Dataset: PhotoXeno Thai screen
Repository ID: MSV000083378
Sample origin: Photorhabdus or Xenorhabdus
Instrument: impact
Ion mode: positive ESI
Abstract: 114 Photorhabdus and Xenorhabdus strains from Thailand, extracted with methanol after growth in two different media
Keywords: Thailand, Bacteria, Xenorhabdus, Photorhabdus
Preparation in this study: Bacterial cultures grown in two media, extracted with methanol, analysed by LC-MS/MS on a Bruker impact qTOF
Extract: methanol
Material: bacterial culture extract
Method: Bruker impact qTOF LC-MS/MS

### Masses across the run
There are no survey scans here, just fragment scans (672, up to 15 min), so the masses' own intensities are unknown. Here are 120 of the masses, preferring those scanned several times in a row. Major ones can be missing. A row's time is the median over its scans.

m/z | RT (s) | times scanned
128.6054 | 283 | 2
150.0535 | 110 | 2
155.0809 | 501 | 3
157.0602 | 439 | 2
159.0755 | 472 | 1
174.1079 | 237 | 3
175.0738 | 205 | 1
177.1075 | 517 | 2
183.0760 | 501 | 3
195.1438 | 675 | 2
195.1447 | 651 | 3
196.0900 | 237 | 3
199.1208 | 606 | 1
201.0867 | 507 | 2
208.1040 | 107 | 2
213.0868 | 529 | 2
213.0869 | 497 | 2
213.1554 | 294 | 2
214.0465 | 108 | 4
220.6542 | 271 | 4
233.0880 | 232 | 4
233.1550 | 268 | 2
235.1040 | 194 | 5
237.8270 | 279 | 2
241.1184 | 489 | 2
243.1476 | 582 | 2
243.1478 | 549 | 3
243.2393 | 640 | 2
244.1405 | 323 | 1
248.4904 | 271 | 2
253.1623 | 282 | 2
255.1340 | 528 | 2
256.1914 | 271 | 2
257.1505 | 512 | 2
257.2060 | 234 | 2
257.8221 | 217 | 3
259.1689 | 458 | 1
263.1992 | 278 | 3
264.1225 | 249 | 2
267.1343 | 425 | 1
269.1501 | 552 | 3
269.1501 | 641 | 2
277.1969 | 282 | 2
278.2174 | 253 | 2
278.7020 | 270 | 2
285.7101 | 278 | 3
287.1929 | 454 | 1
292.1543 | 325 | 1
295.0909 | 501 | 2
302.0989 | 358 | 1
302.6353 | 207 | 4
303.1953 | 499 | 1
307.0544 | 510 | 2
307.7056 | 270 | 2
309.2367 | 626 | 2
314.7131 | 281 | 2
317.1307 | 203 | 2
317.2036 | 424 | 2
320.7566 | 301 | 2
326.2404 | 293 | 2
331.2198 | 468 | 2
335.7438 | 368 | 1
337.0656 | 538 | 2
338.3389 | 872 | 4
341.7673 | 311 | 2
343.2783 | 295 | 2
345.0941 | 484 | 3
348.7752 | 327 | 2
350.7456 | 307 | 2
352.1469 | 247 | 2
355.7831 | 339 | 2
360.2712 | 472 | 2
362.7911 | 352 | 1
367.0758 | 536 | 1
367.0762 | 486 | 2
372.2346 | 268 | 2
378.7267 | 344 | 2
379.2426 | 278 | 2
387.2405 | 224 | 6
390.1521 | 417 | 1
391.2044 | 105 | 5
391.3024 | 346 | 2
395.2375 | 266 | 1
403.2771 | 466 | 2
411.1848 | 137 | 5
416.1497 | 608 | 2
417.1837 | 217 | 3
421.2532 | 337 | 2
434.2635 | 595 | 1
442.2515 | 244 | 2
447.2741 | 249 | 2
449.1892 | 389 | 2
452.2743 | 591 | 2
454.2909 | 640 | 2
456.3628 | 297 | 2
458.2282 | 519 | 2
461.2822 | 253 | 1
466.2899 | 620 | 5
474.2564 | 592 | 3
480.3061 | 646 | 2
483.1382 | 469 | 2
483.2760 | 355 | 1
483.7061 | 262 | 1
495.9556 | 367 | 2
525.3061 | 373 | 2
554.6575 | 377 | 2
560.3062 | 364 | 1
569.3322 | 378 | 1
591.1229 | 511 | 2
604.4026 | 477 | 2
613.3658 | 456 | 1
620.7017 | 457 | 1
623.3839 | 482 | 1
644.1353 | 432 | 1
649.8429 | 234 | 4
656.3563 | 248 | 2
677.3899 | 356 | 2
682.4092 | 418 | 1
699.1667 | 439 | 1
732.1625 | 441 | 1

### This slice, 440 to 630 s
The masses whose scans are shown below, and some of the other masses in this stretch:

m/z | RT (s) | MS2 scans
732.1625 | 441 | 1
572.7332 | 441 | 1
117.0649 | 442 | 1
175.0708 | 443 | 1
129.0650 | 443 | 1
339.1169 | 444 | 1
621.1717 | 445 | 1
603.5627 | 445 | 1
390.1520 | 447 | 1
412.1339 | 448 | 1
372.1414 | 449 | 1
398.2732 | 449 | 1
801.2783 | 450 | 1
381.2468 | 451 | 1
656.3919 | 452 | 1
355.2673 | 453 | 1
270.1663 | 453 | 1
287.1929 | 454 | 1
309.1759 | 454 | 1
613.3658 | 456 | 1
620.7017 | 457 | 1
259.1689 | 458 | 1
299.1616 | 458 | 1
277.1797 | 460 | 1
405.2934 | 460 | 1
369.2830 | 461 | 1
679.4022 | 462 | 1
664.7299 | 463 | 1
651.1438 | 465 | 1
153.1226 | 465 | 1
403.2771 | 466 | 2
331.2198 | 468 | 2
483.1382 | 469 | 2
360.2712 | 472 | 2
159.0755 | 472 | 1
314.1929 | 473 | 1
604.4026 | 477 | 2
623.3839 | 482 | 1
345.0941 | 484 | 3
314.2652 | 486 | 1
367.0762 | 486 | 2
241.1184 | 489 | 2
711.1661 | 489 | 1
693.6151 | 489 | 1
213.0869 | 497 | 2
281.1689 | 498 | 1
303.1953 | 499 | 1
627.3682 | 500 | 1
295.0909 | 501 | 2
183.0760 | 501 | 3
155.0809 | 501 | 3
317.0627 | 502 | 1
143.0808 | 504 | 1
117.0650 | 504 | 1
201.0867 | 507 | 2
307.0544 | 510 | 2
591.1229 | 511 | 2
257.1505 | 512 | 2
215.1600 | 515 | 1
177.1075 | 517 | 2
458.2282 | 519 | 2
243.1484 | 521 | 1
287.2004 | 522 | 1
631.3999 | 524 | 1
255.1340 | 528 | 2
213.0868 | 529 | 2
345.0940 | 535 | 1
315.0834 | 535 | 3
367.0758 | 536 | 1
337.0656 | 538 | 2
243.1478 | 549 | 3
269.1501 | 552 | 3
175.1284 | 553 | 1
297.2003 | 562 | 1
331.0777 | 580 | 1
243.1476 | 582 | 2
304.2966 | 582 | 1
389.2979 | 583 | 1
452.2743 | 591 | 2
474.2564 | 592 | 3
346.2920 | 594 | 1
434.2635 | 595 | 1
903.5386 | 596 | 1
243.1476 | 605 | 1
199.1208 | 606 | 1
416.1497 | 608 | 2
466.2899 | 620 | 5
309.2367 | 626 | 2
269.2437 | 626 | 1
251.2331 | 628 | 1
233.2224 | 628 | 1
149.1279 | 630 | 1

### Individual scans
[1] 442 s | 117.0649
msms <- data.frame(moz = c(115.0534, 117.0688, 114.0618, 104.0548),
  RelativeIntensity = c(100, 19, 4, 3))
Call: Best ion formula, uncertain: C4H9N2O2+. Some main peaks are unassigned, so the spectrum may be mixed.

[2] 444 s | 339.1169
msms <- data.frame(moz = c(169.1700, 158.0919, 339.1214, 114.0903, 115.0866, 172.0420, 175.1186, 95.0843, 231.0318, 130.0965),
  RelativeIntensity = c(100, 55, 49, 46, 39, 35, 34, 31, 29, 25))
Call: By mass alone: 115.0866 C5H11N2O+. No formula scored well. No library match.

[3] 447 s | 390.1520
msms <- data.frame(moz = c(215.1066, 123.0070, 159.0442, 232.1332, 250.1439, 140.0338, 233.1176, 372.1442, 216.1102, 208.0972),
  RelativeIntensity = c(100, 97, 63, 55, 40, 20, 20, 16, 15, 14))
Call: Assigned ions: 215.1066 C14H15O2+, 159.0442 C10H7O2+. C20H24NO7+; most likely C20H23NO7 as [M+H]+. No structure assigned.
Ranked candidates for C20H23NO7 [M+H]+:
  24% AI-77-F, CC(C)CC(NC(=O)C(O)C1C=CC(=O)O1)C1Cc2cccc(O)c2C(=O)O1
  3% CC(C)CC(NC(=O)C=C1C=CC(=O)O1)C(O)Cc1cccc(O)c1C(=O)O (in silico)
  73% none of these

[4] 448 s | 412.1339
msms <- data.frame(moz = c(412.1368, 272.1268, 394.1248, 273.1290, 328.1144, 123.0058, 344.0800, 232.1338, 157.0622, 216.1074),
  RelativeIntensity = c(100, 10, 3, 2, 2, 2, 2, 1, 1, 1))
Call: Elutes with scan 3, and the two masses fit one molecule, C20H23NO7, as [M+H]+ there and [M+Na]+ here. Precursor loses H2O to 394.1248. Fragment formulas: 394.1248 C20H21NNaO6+, 232.1338 C14H18NO2+. Tentatively AI-77-F, CC(C)CC(NC(=O)C(O)C1C=CC(=O)O1)C1Cc2cccc(O)c2C(=O)O1 (C20H23NO7, [M+Na]+). Likely class: Benzopyrans.
Ranked candidates for C20H23NO7 [M+Na]+:
  61% AI-77-F, CC(C)CC(NC(=O)C(O)C1C=CC(=O)O1)C1Cc2cccc(O)c2C(=O)O1
  3% CC(CO)CC(NC(=O)C(O)C1C=CC(=O)O1)C1Cc2ccccc2C(=O)O1 (in silico)
  36% none of these

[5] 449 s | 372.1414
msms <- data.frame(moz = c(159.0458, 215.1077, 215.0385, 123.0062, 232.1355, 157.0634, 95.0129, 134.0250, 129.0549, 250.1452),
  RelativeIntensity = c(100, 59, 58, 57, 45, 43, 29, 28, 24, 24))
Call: Ion formula C20H22NO6+; adduct and structure open. This ion alone may not settle the call.

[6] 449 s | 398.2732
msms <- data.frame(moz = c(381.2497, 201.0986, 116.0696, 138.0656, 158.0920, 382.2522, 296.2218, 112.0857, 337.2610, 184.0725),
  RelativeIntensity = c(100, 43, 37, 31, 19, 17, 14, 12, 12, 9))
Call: Precursor loses NH3 to 381.2497. By mass alone: 116.0696 C5H10NO2+. No formula scored well. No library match.

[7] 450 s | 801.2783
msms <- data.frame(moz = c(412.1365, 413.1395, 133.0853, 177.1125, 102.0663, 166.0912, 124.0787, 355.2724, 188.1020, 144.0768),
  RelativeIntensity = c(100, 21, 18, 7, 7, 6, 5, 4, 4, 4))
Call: Comes out with scan 4, and the two masses fit one molecule, C20H23NO7, as [M+Na]+ there and [2M+Na]+ here. That would make the ion C40H46N2NaO14+.

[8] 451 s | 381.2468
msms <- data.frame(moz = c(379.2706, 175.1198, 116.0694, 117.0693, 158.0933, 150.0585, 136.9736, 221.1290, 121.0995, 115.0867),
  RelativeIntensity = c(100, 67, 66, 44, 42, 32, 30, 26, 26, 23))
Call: By mass alone: 116.0694 C5H10NO2+, 115.0867 C5H11N2O+. No formula scored well. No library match.

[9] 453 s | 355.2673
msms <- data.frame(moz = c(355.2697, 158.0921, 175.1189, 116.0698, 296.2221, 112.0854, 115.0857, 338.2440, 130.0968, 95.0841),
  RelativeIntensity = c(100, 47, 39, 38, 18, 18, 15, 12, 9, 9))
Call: C18H35N4O3+; most likely C18H34N4O3 as [M+H]+. No structure assigned. Likely class: Carboxylic acids and derivatives.

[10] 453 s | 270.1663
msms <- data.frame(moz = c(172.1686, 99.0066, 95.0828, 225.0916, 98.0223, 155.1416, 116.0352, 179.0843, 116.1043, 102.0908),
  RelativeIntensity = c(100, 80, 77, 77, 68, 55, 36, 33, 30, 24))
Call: No formula scored well. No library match.

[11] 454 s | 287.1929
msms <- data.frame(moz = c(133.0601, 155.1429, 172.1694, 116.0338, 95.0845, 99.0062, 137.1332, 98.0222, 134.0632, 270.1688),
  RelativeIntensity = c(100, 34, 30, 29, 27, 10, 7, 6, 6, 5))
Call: Peaks explained: 172.1694 C10H22NO+, 155.1429 C10H19O+, 133.0601 C4H9N2O3+, 116.0338 C4H6NO3+. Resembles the [M+H]+ spectrum of Asn-C12:0 (CCCCCCCCCCCC(=O)NC(CC(N)=O)C(=O)O, m/z 315.2278); the precursor differs by -C2H4. Formula C14H26N2O4, [M+H]+. Suggests C2H4 fewer (chain two carbons shorter). Treat the relationship as a lead only.

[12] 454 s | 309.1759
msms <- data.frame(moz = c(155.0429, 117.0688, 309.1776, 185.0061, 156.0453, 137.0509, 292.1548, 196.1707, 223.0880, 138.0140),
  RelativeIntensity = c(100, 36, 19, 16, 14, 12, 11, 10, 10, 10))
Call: Comes out with scan 11, and the two masses fit one molecule, C14H26N2O4, as [M+H]+ there and [M+Na]+ here. The ion is then C14H26N2NaO4+.

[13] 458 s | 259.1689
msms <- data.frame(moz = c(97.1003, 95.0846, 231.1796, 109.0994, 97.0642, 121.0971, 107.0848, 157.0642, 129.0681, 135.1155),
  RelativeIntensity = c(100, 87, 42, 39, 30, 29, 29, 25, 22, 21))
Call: Best ion formula, uncertain: C17H23O2+. A better scan would help confirm this.
Ranked candidates for C17H22O2 [M+H]+:
  21% 3,7-dimethylocta-1,6-dien-3-yl benzoate, C=CC(C)(CCC=C(C)C)OC(=O)c1ccccc1
  79% none of these

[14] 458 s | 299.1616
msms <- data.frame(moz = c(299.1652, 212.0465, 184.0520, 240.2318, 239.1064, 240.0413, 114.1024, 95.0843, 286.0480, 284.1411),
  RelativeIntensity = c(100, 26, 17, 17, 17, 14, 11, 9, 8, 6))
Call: Best ion formula, uncertain: C19H23O3+. A better scan would help confirm this.

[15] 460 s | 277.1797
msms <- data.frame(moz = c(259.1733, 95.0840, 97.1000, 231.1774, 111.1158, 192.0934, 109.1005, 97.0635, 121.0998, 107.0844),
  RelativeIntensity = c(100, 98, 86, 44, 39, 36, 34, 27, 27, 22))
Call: Best ion formula, uncertain: C14H29O3S+. A better scan would help confirm this.

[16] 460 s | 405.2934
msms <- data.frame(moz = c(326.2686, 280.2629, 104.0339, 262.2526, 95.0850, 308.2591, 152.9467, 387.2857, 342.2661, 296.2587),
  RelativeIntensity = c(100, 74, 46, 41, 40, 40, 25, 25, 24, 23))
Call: Precursor loses H2O to 387.2857. C20H41N2O6+; most likely C20H40N2O6 as [M+H]+. No structure assigned. A better scan would help confirm this.

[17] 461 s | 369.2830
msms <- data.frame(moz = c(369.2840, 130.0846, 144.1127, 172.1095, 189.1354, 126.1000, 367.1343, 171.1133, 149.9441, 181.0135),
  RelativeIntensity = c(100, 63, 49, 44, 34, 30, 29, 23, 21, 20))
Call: C19H37N4O3+; most likely C19H36N4O3 as [M+H]+. No structure assigned. A better scan would help confirm this.

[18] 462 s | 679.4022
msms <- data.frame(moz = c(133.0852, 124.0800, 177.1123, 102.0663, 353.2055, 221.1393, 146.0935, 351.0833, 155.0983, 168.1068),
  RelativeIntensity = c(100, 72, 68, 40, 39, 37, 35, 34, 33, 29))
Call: Assigned product ions: 353.2055 C23H29O3+, 221.1393 C10H21O5+, 177.1123 C8H17O4+, 133.0852 C6H13O3+. Tentatively HO-PEG15-OH, OCCOCCOCCOCCOCCOCCOCCOCCOCCOCCOCCOCCOCCOCCOCCO (C30H62O16, [M+H]+). Likely class: Organooxygen compounds.
Ranked candidates for C30H62O16 [M+H]+:
  60% HO-PEG15-OH, OCCOCCOCCOCCOCCOCCOCCOCCOCCOCCOCCOCCOCCOCCOCCO
  40% none of these

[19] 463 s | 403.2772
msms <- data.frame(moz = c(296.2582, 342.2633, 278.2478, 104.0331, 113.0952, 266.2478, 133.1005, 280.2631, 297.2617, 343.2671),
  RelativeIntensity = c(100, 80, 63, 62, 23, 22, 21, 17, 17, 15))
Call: By mass alone: 104.0331 C3H6NO3+. Ranked ion formulas (unconfirmed): C20H39N2O6+ 0.21. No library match.

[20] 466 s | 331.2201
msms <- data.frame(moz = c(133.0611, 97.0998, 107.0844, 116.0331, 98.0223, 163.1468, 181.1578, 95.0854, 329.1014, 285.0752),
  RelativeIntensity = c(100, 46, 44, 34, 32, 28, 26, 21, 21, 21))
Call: C16H31N2O5+; most likely C16H30N2O5 as [M+H]+. No structure assigned. Likely class: Carboxylic acids and derivatives. A better scan would help confirm this.

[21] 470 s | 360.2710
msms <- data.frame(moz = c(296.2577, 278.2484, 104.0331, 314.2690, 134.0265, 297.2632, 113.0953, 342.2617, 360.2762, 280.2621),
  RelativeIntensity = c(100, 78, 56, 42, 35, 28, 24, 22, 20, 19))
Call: Fragments: 296.2577 C18H34NO2+, 278.2484 C18H32NO+, 104.0331 C3H6NO3+. C19H38NO5+; most likely C19H37NO5 as [M+H]+. No structure assigned.
Ranked candidates for C19H37NO5 [M+H]+:
  43% 2-amino-3-hydroxy-2-(hydroxymethyl)-12-oxooctadecanoic acid, CCCCCCC(=O)CCCCCCCCC(O)C(N)(CO)C(=O)O
  3% CCCCCCCCCCCC=CCC(O)C(O)C(N)(CO)C(=O)O (in silico)
  54% none of these

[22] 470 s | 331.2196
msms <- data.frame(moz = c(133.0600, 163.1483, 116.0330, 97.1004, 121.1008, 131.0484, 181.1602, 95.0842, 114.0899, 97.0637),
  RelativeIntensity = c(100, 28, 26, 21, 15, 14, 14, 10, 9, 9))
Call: Assigned product ions: 163.1483 C12H19+, 133.0600 C4H9N2O3+. C16H31N2O5+; most likely C16H30N2O5 as [M+H]+. No structure assigned.

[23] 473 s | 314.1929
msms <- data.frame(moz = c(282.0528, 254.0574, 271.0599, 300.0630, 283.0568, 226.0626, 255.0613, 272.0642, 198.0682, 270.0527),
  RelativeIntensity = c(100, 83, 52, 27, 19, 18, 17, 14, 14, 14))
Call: Best ion formula, uncertain: C16H28NO5+. This ion alone may not settle the call. Some main peaks are unassigned, so the spectrum may be mixed.

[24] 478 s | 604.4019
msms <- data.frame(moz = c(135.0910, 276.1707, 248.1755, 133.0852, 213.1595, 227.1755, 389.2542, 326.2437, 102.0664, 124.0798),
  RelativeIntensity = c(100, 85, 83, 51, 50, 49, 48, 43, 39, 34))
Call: Assigned ions: 389.2542 C21H33N4O3+, 248.1755 C14H22N3O+, 213.1595 C11H21N2O2+, 135.0910 C8H11N2+, 102.0664 C3H8N3O+. C32H54N5O6+; most likely C32H53N5O6 as [M+H]+. No structure assigned.

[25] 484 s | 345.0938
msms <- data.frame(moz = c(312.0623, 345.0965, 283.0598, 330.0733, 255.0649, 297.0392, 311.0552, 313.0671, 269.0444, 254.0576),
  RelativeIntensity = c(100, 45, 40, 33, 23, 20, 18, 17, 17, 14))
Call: Peaks explained: 297.0392 C16H9O6+, 283.0598 C16H11O5+, 255.0649 C15H11O4+. C18H17O7+; most likely C18H16O7 as [M+H]+. No structure assigned. Likely class: Anthracenes.

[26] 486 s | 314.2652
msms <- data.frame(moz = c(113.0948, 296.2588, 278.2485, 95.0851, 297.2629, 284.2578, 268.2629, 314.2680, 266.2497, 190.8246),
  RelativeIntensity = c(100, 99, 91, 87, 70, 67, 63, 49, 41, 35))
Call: Ion formula C18H36NO3+; adduct and structure open.

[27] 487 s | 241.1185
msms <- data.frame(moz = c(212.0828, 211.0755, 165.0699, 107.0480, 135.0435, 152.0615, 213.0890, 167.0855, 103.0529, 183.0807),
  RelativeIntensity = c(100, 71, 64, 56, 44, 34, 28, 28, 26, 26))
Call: Best ion formula, uncertain: C16H17O2+. May be an in-source fragment.

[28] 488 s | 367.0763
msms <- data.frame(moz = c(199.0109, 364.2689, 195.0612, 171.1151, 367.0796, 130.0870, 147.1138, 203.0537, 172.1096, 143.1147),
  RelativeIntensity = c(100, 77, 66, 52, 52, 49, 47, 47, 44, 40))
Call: Elutes with scan 25, and together they fit one molecule, C18H16O7, as [M+H]+ there and [M+Na]+ here. That would make the ion C18H16NaO7+.

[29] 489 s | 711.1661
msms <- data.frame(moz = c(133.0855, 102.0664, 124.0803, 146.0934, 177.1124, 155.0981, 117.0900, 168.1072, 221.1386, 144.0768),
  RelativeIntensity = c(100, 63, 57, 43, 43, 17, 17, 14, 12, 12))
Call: Assigned ions: 177.1124 C8H17O4+, 133.0855 C6H13O3+. Ion formula C36H32NaO14+; adduct and structure open.

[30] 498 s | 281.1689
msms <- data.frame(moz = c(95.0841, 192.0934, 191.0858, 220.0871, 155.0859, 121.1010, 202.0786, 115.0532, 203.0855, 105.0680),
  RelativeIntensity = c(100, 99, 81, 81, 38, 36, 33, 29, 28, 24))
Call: By mass alone: 121.1010 C9H13+. No formula scored well. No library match.

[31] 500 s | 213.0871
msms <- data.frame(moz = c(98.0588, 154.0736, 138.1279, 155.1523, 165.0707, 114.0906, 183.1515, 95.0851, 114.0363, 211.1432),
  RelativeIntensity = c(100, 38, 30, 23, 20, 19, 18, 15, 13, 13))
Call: Best ion formula, uncertain: C14H13O2+. A better scan would help confirm this. Some main peaks are unassigned, so the spectrum may be mixed.

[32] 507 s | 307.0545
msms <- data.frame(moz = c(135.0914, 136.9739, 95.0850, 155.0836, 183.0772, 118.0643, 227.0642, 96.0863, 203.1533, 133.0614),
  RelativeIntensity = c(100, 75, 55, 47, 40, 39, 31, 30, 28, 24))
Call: No formula scored well. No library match.

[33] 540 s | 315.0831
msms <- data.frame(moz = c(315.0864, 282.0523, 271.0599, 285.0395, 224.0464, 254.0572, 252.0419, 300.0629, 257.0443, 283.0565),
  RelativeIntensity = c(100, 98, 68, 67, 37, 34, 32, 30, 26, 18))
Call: Assigned product ions: 285.0395 C15H9O6+, 271.0599 C15H11O5+. C17H15O6+; most likely C17H14O6 as [M+H]+. No structure assigned.

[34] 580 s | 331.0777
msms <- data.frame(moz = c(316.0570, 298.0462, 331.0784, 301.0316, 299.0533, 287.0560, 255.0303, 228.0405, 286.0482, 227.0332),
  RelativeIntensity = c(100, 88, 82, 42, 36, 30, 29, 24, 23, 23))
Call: Precursor loses CH4O to 299.0533. Fragment formulas: 301.0316 C15H9O7+, 299.0533 C16H11O6+, 287.0560 C15H11O6+, 227.0332 C13H7O4+. Best ion formula, uncertain: C17H15O7+.

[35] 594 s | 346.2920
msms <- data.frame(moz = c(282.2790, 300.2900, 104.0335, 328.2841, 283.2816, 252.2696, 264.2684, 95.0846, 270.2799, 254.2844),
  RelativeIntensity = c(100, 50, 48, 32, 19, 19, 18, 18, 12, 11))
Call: Best formula C19H39NO4 as [M+H]+; not identified further.

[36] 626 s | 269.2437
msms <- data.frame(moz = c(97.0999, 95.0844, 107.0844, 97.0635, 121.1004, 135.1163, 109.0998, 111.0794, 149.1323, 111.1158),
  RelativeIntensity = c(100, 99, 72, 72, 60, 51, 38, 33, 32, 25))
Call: Assigned ions: 135.1163 C10H15+, 121.1004 C9H13+, 107.0844 C8H11+, 97.0999 C7H13+, 97.0635 C6H9O+, 95.0844 C7H11+. Ion formula C17H33O2+; adduct and structure open.

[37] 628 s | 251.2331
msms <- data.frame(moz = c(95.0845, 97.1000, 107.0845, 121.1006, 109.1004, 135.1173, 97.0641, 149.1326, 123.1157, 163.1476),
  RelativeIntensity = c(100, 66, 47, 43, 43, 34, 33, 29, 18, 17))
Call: Assigned product ions: 107.0845 C8H11+, 97.1000 C7H13+, 95.0845 C7H11+. Ion formula C17H31O+; adduct and structure open.

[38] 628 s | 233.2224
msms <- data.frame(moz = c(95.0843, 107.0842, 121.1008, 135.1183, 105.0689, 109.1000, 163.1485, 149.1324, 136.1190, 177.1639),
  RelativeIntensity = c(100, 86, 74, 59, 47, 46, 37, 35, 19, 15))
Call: Ranked ion formulas (unconfirmed): C17H29+ 0.39. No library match.

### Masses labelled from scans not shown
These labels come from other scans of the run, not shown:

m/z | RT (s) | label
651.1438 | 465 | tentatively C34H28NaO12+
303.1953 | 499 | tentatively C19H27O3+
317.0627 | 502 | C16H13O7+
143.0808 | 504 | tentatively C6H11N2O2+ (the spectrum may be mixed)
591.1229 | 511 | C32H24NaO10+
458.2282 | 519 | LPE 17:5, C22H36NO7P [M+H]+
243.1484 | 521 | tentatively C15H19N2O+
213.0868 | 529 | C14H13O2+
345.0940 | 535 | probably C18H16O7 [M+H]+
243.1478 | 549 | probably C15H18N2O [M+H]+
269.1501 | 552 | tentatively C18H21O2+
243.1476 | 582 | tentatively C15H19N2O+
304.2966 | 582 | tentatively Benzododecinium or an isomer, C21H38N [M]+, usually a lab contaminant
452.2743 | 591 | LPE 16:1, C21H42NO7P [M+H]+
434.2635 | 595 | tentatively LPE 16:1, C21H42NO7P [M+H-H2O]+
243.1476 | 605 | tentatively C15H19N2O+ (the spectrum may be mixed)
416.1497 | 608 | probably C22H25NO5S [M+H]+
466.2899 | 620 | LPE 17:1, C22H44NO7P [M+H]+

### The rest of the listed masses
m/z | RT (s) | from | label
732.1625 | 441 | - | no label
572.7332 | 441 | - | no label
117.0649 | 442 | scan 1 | tentatively C4H9N2O2+ (the spectrum may be mixed)
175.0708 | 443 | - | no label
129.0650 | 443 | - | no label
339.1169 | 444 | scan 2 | no label
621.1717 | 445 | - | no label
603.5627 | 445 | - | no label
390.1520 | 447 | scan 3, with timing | probably [M+H]+ of the molecule that gives 412.1339 (tentatively AI-77-F)
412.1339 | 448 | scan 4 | tentatively AI-77-F, C20H23NO7 [M+Na]+
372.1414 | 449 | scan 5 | probably C20H22NO6+
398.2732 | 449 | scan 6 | no label
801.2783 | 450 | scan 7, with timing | probably [2M+Na]+ of the molecule that gives 412.1339 (tentatively AI-77-F)
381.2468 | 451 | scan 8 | no label
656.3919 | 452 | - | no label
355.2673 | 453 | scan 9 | probably C18H34N4O3 [M+H]+
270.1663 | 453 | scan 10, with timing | probably [M+H-NH3]+ of the molecule that gives 287.1929 (C14H26N2O4)
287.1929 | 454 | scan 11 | probably C14H26N2O4 [M+H]+
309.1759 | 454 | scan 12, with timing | probably [M+Na]+ of the molecule that gives 287.1929 (C14H26N2O4)
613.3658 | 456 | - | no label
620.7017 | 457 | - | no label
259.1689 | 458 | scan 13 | tentatively C17H23O2+
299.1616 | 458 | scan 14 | tentatively C19H23O3+
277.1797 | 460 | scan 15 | tentatively C14H29O3S+
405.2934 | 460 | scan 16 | probably C20H40N2O6 [M+H]+
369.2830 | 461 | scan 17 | probably C19H36N4O3 [M+H]+
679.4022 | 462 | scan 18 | tentatively HO-PEG15-OH, C30H62O16 [M+H]+, usually a lab contaminant
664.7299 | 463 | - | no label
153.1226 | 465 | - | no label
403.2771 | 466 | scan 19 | no label
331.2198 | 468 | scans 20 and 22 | probably C16H30N2O5 [M+H]+
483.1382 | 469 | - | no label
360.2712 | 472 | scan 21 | probably C19H37NO5 [M+H]+
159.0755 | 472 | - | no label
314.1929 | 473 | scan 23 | tentatively C16H28NO5+ (the spectrum may be mixed)
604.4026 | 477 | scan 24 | probably C32H53N5O6 [M+H]+
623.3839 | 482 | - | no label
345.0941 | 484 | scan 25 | probably C18H16O7 [M+H]+
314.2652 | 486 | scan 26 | C18H36NO3+
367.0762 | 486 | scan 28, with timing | probably [M+Na]+ of the molecule that gives 345.0941 (C18H16O7)
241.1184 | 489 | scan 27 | tentatively C16H17O2+
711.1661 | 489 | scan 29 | C36H32NaO14+
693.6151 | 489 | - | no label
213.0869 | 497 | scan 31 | tentatively C14H13O2+ (the spectrum may be mixed)
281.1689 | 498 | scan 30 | no label
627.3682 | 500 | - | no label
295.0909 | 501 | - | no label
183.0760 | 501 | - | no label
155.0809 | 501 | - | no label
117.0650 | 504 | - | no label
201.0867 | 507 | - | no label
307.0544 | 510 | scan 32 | no label
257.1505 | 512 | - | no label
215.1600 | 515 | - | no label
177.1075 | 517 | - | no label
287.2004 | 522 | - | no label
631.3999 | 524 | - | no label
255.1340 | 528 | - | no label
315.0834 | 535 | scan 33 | probably C17H14O6 [M+H]+
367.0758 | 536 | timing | probably [M+Na]+ of the molecule that gives 345.0940 (C18H16O7)
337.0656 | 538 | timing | probably [M+Na]+ of the molecule that gives 315.0834 (C17H14O6)
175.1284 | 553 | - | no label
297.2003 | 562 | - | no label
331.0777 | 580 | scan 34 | tentatively C17H15O7+
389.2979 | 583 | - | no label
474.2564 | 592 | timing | probably [M+Na]+ of the molecule that gives 452.2743 (LPE 16:1)
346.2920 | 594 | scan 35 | probably C19H39NO4 [M+H]+
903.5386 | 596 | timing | probably [2M+H]+ of the molecule that gives 434.2635 (tentatively LPE 16:1)
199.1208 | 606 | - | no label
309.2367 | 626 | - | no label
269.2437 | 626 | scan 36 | C17H33O2+
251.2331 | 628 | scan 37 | C17H31O+
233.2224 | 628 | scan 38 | no label
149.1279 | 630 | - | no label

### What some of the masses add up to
- At 448 s, 3 masses probably come from one molecule, tentatively AI-77-F (C20H23NO7): 412.1339 [M+Na]+, 390.1520 [M+H]+ and 801.2783 [2M+Na]+.
- At 454 s, 3 masses probably come from one molecule, C14H26N2O4: 287.1929 [M+H]+, 309.1759 [M+Na]+ and 270.1663 [M+H-NH3]+.
- At 484 s, 2 masses probably come from one molecule, C18H16O7: 345.0941 [M+H]+ and 367.0762 [M+Na]+.
- At 535 s, 2 masses probably come from one molecule, C18H16O7: 345.0940 [M+H]+ and 367.0758 [M+Na]+.
- At 535 s, 2 masses probably come from one molecule, C17H14O6: 315.0834 [M+H]+ and 337.0656 [M+Na]+.
- At 591 s, 2 masses probably come from one molecule, LPE 16:1 (C21H42NO7P): 452.2743 [M+H]+ and 474.2564 [M+Na]+.
- At 595 s, 2 masses probably come from one molecule, tentatively LPE 16:1 (C21H42NO7P): 434.2635 [M+H-H2O]+ and 903.5386 [2M+H]+.